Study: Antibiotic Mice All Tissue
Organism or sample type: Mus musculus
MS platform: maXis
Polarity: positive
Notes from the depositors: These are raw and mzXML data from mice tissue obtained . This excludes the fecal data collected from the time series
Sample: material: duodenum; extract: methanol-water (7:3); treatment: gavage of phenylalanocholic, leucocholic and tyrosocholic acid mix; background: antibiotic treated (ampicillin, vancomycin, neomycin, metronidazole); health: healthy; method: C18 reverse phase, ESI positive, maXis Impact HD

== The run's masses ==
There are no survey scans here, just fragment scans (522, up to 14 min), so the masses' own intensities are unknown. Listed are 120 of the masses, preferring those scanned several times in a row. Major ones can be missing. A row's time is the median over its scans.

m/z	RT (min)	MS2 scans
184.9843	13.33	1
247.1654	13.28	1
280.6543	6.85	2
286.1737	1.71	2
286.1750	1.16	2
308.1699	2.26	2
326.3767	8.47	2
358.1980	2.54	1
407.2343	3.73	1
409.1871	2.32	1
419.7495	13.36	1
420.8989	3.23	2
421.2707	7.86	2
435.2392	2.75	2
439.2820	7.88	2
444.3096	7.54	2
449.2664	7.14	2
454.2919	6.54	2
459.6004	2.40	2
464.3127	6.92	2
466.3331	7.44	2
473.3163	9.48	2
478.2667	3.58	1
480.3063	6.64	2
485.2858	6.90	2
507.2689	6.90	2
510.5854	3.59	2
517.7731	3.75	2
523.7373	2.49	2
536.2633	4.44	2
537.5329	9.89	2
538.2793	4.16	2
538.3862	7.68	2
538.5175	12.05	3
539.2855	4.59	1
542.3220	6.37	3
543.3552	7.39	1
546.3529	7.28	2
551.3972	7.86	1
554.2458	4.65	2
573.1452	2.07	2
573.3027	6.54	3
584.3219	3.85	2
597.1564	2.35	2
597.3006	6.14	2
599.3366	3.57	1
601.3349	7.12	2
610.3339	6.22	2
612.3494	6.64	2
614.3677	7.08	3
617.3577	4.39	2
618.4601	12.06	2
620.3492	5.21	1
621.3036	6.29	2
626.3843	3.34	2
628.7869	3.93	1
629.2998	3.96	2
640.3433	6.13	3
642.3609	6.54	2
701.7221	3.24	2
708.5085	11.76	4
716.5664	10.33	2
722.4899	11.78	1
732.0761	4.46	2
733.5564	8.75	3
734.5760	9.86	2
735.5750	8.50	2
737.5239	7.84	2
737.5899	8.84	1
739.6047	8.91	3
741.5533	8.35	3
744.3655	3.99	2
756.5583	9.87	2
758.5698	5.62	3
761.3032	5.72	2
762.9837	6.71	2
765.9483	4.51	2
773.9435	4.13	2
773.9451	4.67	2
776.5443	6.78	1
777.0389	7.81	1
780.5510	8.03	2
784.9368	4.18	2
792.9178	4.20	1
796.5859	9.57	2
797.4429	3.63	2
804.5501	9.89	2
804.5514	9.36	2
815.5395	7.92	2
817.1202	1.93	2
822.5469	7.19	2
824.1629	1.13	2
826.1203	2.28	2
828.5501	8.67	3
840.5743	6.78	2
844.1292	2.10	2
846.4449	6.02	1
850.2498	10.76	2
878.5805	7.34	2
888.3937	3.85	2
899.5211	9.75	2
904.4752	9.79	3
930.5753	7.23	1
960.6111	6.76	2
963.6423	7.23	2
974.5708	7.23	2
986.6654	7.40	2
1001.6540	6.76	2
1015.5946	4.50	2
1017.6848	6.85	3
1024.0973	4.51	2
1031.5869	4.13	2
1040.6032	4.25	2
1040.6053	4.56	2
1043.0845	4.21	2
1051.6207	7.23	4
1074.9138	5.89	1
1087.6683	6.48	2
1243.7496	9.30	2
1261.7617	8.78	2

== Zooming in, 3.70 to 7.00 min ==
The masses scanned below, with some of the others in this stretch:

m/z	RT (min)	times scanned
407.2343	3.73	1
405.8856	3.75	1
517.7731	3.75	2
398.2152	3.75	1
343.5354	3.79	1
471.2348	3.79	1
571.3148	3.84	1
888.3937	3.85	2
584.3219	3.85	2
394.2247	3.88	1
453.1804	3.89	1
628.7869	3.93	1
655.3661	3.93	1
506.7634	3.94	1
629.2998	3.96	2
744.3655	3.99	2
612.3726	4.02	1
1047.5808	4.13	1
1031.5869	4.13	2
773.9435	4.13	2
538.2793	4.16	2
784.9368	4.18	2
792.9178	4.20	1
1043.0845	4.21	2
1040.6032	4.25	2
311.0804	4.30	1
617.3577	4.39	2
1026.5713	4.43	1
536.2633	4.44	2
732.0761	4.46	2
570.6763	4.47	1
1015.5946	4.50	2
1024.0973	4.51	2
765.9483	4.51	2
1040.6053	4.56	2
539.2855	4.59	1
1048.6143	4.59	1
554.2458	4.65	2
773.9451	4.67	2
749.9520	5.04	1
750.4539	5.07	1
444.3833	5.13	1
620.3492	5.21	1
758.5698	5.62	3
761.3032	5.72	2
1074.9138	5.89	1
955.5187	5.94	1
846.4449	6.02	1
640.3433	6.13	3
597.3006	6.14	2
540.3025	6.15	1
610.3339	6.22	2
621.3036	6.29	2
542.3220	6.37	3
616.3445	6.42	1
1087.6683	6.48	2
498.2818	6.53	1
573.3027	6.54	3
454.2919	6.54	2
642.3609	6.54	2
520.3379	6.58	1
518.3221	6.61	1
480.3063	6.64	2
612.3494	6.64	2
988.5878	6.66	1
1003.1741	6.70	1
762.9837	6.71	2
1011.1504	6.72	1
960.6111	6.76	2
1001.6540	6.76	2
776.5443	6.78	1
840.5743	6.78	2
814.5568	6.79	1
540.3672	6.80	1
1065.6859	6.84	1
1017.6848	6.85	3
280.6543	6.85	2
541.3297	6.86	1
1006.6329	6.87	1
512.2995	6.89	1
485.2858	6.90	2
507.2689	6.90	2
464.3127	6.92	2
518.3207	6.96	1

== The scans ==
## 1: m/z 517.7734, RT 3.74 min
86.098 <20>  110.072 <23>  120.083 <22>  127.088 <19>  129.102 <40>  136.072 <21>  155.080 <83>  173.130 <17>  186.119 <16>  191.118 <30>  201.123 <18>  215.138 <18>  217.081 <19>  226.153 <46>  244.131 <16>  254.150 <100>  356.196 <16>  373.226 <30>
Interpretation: Low-mass fragments fit 127.088 C6H11N2O+.

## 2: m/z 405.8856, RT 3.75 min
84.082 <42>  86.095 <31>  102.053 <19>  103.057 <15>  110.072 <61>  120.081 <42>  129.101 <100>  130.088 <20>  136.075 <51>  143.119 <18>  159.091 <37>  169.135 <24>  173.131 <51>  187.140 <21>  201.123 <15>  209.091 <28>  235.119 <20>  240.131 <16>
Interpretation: Low-mass fragments fit 143.119 C7H15N2O+, 130.088 C6H12NO2+, 102.053 C4H8NO2+, 86.095 C5H12N+, 84.082 C5H10N+.

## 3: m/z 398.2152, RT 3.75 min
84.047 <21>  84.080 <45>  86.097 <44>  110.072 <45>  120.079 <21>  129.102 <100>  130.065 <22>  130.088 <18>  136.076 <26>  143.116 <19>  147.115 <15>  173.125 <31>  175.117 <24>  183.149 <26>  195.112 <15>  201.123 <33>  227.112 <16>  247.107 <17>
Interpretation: Low-mass fragments fit 130.065 C9H8N+, 86.097 C5H12N+, 84.080 C5H10N+.

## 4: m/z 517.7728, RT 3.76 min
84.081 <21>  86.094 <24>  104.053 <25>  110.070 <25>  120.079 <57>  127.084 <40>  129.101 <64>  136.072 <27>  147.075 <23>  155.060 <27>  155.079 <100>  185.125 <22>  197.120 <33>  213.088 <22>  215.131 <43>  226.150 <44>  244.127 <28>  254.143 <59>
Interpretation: Low-mass fragments fit 147.075 C5H11N2O3+, 84.081 C5H10N+.

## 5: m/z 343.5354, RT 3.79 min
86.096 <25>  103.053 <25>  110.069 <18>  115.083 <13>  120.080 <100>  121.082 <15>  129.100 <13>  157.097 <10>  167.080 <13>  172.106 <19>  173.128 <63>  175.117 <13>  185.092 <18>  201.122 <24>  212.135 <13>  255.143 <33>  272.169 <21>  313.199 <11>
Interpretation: Low-mass fragments fit 86.096 C5H12N+.

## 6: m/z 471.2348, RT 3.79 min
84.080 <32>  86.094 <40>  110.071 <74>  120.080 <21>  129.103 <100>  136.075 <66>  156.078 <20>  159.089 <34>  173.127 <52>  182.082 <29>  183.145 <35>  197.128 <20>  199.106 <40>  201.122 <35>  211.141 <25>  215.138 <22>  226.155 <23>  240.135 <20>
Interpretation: Low-mass fragments fit 84.080 C5H10N+.

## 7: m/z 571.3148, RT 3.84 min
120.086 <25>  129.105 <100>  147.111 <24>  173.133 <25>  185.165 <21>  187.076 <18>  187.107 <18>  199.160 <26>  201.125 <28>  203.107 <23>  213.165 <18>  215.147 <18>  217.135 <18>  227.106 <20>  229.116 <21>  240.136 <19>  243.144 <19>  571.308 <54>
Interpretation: Low-mass fragments fit 173.133 C13H17+, 147.111 C6H15N2O2+.

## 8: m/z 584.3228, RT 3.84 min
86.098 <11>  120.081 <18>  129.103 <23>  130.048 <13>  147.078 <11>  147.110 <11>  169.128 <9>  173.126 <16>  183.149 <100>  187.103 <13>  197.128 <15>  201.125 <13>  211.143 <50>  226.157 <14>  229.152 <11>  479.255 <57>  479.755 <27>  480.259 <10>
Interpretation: Low-mass fragments fit 120.081 C8H10N+, 86.098 C5H12N+.

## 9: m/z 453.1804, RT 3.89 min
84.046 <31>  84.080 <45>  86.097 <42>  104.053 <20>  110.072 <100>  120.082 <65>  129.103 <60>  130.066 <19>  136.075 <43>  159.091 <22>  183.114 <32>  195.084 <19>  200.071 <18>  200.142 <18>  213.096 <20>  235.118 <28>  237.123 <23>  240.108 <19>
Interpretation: Low-mass fragments fit 86.097 C5H12N+, 84.080 C5H10N+, 84.046 C4H6NO+.

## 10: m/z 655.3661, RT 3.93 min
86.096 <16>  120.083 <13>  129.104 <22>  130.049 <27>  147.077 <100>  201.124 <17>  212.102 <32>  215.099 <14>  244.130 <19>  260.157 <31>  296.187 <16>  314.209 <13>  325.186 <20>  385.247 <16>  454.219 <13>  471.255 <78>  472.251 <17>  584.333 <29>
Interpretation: Low-mass fragments fit 86.096 C5H12N+.

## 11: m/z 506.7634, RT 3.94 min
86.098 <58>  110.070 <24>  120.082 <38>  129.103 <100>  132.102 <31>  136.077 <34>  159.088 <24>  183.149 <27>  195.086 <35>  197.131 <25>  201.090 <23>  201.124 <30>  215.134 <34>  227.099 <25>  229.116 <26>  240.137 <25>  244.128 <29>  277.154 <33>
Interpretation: Low-mass fragments fit 86.098 C5H12N+.

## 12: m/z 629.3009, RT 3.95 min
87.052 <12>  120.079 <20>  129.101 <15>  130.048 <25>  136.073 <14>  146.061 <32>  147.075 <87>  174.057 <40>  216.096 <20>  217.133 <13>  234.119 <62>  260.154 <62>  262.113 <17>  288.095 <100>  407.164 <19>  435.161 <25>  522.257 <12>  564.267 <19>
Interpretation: Low-mass fragments fit 147.075 C5H11N2O3+.

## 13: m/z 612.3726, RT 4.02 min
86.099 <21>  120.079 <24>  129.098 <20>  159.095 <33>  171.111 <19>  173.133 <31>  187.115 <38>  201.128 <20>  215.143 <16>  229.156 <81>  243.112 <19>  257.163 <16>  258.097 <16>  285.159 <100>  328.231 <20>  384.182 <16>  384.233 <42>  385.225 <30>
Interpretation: C28H50N7O8+; most likely C28H49N7O8 as [M+H]+. No structure assigned. A better scan would help confirm this. (p = 0.78).
Peaks: 120.079: C8H10N+ | 173.133: C13H17+ | 201.128: C14H17O+ | 215.143: C15H19O+ | 229.156: C11H21N2O3+ | 243.112: C14H15N2O2+ | 285.159: C17H21N2O2+ | 384.182: C11H26N7O8+

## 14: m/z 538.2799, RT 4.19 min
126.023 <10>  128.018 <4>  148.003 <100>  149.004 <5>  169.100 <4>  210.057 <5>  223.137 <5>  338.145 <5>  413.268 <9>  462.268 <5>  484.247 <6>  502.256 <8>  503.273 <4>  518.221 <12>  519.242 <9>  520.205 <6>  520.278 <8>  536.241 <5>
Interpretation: C26H45NNaO7S+; most likely C26H45NO7S as [M+Na]+. No structure assigned. (p = 0.99). Likely class: Steroids and steroid derivatives.
Peaks: 126.023: C2H8NO3S+ | 128.018: CH6NO6+ | 223.137: C10H23O3S+ | 338.145: C17H24NO4S+

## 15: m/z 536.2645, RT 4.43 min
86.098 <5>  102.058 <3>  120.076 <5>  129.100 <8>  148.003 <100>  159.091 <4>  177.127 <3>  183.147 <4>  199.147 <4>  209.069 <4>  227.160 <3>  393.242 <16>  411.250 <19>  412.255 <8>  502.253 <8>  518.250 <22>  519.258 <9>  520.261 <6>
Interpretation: [M+Na]+ of C26H43NO7S; a weak lead is CC(CCC(=O)NCCS(=O)(=O)O)C1CCC2C3C(O)CC4CC(O)CCC4(C)C3CC(=O)C12C or something close to it. (p = 0.60). Likely class: Steroids and steroid derivatives.
Peaks: 86.098: C5H12N+ | 518.250: C26H41NNaO6S+ (loss of H2O)

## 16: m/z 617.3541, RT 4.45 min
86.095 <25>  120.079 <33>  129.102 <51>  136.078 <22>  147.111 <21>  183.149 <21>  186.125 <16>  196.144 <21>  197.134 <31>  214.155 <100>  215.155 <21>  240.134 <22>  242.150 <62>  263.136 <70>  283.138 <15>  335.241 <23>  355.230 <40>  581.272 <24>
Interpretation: Low-mass fragments fit 86.095 C5H12N+.

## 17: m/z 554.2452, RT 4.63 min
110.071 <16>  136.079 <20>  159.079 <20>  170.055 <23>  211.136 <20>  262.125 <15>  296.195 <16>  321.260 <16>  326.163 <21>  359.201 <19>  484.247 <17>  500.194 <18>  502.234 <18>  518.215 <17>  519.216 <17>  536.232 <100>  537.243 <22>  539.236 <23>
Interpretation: Candidate ion formulas, none certain: C29H36N3O8+, score 0.12. Mass differences fit H2O to 536.232.

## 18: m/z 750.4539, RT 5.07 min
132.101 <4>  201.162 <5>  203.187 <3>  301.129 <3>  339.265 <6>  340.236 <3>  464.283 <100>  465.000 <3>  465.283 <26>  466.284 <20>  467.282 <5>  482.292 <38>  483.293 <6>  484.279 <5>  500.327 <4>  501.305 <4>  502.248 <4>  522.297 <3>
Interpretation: Candidate ion formulas, none certain: C37H69NO12P+, score 0.20.

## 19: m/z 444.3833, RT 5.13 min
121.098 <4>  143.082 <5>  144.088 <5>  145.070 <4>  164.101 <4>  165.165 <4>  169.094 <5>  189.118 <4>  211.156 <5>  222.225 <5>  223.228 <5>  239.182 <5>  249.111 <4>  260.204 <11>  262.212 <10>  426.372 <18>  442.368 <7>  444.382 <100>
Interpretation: Best ion formula, uncertain: C29H50NO2+.

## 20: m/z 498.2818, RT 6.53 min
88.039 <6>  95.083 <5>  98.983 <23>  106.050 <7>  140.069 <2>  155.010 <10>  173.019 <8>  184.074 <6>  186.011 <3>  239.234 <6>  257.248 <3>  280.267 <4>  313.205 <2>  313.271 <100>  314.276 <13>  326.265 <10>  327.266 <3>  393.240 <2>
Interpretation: Likely the lipid LPS 16:0 (C22H44NO9P, [M+H]+). (p = 0.74).
Peaks: 88.039: C3H6NO2+ | 98.983: H4O4P+ | 106.050: C3H8NO3+ | 155.010: C3H8O5P+ | 173.019: C3H10O6P+ | 239.234: C16H31O+ | 313.271: C19H37O3+ | 326.265: C19H36NO3+

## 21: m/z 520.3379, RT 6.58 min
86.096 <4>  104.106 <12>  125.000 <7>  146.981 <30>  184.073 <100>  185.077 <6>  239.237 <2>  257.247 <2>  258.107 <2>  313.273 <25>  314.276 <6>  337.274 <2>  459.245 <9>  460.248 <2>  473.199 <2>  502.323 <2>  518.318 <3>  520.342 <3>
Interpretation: A weak lead: LPC 18:2, C26H50NO7P, [M+H]+. (p = 0.54).
Peaks: 104.106: C5H14NO+ | 125.000: C2H6O4P+ | 184.073: C5H15NO4P+ | 313.273: C19H37O3+ | 520.342: C26H51NO7P+ (precursor)

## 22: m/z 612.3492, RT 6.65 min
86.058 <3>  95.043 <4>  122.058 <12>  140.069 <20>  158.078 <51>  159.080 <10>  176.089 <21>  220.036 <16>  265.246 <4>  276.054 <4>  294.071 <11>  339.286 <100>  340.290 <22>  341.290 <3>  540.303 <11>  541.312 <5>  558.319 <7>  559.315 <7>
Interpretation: Best ion formula, uncertain: C28H55NO11P+. A better scan would help confirm this. (p = 0.69).
Peaks: 122.058: C7H8NO+ | 140.069: C7H10NO2+ | 220.036: C7H11NO5P+ | 339.286: C21H39O3+ | 540.303: C28H47NO7P+ | 541.312: C25H50O10P+ (loss of C3H5NO) | 558.319: C28H49NO8P+ (loss of 3 H2O)

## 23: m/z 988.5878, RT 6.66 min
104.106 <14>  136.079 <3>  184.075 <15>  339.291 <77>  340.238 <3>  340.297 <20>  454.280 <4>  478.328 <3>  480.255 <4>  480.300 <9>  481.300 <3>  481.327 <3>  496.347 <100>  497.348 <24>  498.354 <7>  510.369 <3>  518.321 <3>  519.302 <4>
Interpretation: Best ion formula, uncertain: C42H92N3O18P2+. This ion alone may not settle the call. (p = 0.73).
Peaks: 104.106: C5H14NO+

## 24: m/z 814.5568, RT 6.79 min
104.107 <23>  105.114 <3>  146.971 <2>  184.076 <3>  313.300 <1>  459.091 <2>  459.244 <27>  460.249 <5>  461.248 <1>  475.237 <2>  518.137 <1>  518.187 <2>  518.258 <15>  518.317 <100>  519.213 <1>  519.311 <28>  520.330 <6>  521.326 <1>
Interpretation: Best ion formula, uncertain: C44H81NO10P+. A better scan would help confirm this. (p = 0.77).
Peaks: 104.107: C5H14NO+

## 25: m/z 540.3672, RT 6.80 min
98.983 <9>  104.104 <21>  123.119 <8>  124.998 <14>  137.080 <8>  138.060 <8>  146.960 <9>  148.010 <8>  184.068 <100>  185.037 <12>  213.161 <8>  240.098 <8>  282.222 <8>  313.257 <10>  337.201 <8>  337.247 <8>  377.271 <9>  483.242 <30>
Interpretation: Best ion formula, uncertain: C26H55NO8P+.

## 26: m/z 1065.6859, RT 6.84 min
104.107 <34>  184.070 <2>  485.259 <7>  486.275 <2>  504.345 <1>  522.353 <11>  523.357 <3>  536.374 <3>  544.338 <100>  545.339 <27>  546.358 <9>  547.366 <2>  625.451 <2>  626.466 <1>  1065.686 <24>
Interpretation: Ion formula C52H104N2NaO14P2+; adduct and structure open. Some main peaks are unassigned, so the spectrum may be mixed.

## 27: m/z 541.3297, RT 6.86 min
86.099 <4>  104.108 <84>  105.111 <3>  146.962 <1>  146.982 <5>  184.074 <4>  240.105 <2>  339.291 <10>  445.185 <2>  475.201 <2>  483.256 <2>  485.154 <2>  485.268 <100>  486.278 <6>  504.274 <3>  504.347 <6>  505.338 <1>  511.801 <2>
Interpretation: Mass differences fit C4H8 to 485.268. Low-mass fragments fit 104.108 C5H14NO+.

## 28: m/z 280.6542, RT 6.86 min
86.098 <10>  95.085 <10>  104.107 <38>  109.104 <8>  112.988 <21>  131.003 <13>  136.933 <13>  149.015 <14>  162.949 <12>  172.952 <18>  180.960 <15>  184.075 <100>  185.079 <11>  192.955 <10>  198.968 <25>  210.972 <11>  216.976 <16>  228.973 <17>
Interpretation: Reads as inorganic or metal-containing ion. A better scan would help confirm this. (p = 0.77)

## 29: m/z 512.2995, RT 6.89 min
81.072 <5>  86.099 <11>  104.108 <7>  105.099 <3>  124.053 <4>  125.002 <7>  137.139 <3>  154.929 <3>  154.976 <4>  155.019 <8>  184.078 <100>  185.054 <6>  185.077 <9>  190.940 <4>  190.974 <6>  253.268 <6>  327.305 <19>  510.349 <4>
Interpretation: Best ion formula, uncertain: C23H47NO9P+. Some main peaks are unassigned, so the spectrum may be mixed.

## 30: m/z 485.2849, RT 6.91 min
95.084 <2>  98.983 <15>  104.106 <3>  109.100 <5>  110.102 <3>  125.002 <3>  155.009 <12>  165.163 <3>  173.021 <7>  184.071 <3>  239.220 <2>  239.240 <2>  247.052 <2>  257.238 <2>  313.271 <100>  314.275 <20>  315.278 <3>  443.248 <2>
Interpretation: Level 3: C22H45O9P | [M+H]+ | LPG 16:0 or isomer. Branching and the place of the chain on the backbone are not determined. Class: lysophosphatidylglycerol.
Peaks: 109.100: C8H13+ | 155.009: C3H8O5P+ | 173.021: C3H10O6P+ | 313.271: C19H37O3+

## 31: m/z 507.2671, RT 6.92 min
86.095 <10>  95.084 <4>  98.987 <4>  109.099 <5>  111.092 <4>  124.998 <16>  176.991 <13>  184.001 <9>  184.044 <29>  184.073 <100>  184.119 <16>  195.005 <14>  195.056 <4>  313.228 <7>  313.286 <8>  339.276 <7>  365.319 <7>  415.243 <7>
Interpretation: Elutes with scan 30, and the two masses fit one molecule, C22H45O9P, as [M+H]+ there and [M+Na]+ here. Without that clue: Candidate ion formulas, none certain: C24H40N2NaO8+, score 0.12. Low-mass fragments fit 86.095 C5H12N+.

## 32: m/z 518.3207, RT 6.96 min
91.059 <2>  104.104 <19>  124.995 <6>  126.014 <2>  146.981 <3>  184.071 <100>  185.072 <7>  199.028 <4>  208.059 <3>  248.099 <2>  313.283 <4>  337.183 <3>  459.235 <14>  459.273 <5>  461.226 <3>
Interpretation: Likely the lipid LPC 18:3 (C26H48NO7P, [M+H]+). (p = 0.82).
Peaks: 184.071: C5H15NO4P+

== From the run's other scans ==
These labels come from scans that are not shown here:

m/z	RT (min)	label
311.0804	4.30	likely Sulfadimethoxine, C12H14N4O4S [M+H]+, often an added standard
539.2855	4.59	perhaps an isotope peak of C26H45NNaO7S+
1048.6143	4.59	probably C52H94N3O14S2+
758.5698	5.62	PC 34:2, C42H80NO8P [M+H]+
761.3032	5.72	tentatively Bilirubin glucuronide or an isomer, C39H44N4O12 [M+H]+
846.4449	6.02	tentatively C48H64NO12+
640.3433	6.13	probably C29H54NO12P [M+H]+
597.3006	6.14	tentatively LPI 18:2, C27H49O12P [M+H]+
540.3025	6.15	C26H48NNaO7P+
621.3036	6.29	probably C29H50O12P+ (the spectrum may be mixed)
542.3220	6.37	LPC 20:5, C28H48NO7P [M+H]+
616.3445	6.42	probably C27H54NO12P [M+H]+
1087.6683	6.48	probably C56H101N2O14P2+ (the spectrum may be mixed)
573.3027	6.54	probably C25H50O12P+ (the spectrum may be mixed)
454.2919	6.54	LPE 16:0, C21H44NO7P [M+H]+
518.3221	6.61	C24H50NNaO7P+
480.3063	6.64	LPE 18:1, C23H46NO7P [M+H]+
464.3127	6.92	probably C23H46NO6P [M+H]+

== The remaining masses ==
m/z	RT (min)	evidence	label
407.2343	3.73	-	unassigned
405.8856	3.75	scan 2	unassigned
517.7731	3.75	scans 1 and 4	unassigned
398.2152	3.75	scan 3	unassigned
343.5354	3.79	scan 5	unassigned
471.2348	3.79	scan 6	unassigned
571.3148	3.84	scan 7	unassigned
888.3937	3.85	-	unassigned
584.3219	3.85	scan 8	unassigned
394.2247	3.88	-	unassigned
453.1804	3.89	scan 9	unassigned
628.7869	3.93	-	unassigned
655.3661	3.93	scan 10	unassigned
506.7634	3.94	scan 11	unassigned
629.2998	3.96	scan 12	unassigned
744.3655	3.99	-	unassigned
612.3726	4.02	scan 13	probably C28H49N7O8 [M+H]+
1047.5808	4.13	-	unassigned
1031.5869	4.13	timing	probably [2M+H]+ of the molecule that gives 538.2793 (C26H45NO7S)
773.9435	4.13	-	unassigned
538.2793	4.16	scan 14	probably C26H45NO7S [M+Na]+
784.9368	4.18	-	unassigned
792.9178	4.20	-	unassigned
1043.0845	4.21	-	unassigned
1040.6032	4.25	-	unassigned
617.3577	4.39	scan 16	unassigned
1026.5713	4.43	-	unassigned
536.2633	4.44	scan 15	tentatively CC(CCC(=O)NCCS(=O)(=O)O)C1CCC2C3C(O)CC4CC(O)CCC4(C)C3CC(=O)C12C or an isomer, C26H43NO7S [M+Na]+
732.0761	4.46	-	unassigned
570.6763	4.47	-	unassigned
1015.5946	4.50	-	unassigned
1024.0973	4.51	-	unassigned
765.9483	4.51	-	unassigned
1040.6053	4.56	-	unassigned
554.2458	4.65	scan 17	unassigned
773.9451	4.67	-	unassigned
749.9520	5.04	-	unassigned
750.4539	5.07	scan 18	unassigned
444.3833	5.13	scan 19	tentatively C29H50NO2+
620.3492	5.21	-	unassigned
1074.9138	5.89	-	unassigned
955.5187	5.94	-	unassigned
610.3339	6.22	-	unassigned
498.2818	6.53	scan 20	likely LPS 16:0, C22H44NO9P [M+H]+
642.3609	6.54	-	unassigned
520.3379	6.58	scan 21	tentatively LPC 18:2, C26H50NO7P [M+H]+
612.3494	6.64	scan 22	tentatively C28H55NO11P+
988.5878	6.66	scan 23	tentatively C42H92N3O18P2+
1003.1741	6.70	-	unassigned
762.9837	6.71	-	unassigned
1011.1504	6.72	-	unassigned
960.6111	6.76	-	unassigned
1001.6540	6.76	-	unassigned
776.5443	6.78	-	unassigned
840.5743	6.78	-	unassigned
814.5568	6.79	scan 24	tentatively C44H81NO10P+
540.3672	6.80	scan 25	tentatively C26H55NO8P+
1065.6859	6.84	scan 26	probably C52H104N2NaO14P2+ (the spectrum may be mixed)
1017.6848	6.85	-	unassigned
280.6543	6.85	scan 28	probably an inorganic or metal-containing ion
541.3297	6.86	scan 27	unassigned
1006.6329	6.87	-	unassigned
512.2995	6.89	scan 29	tentatively C23H47NO9P+ (the spectrum may be mixed)
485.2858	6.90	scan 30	tentatively LPG 16:0 or an isomer, C22H45O9P [M+H]+
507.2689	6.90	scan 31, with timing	probably [M+Na]+ of the molecule that gives 485.2858 (tentatively LPG 16:0 or an isomer)
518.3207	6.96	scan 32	likely LPC 18:3, C26H48NO7P [M+H]+

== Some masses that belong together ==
- At 4.16 min, 2 masses probably come from one molecule, C26H45NO7S: 538.2793 [M+Na]+ and 1031.5869 [2M+H]+.
- At 6.90 min, 2 masses probably come from one molecule, tentatively LPG 16:0 or an isomer (C22H45O9P): 485.2858 [M+H]+ and 507.2689 [M+Na]+.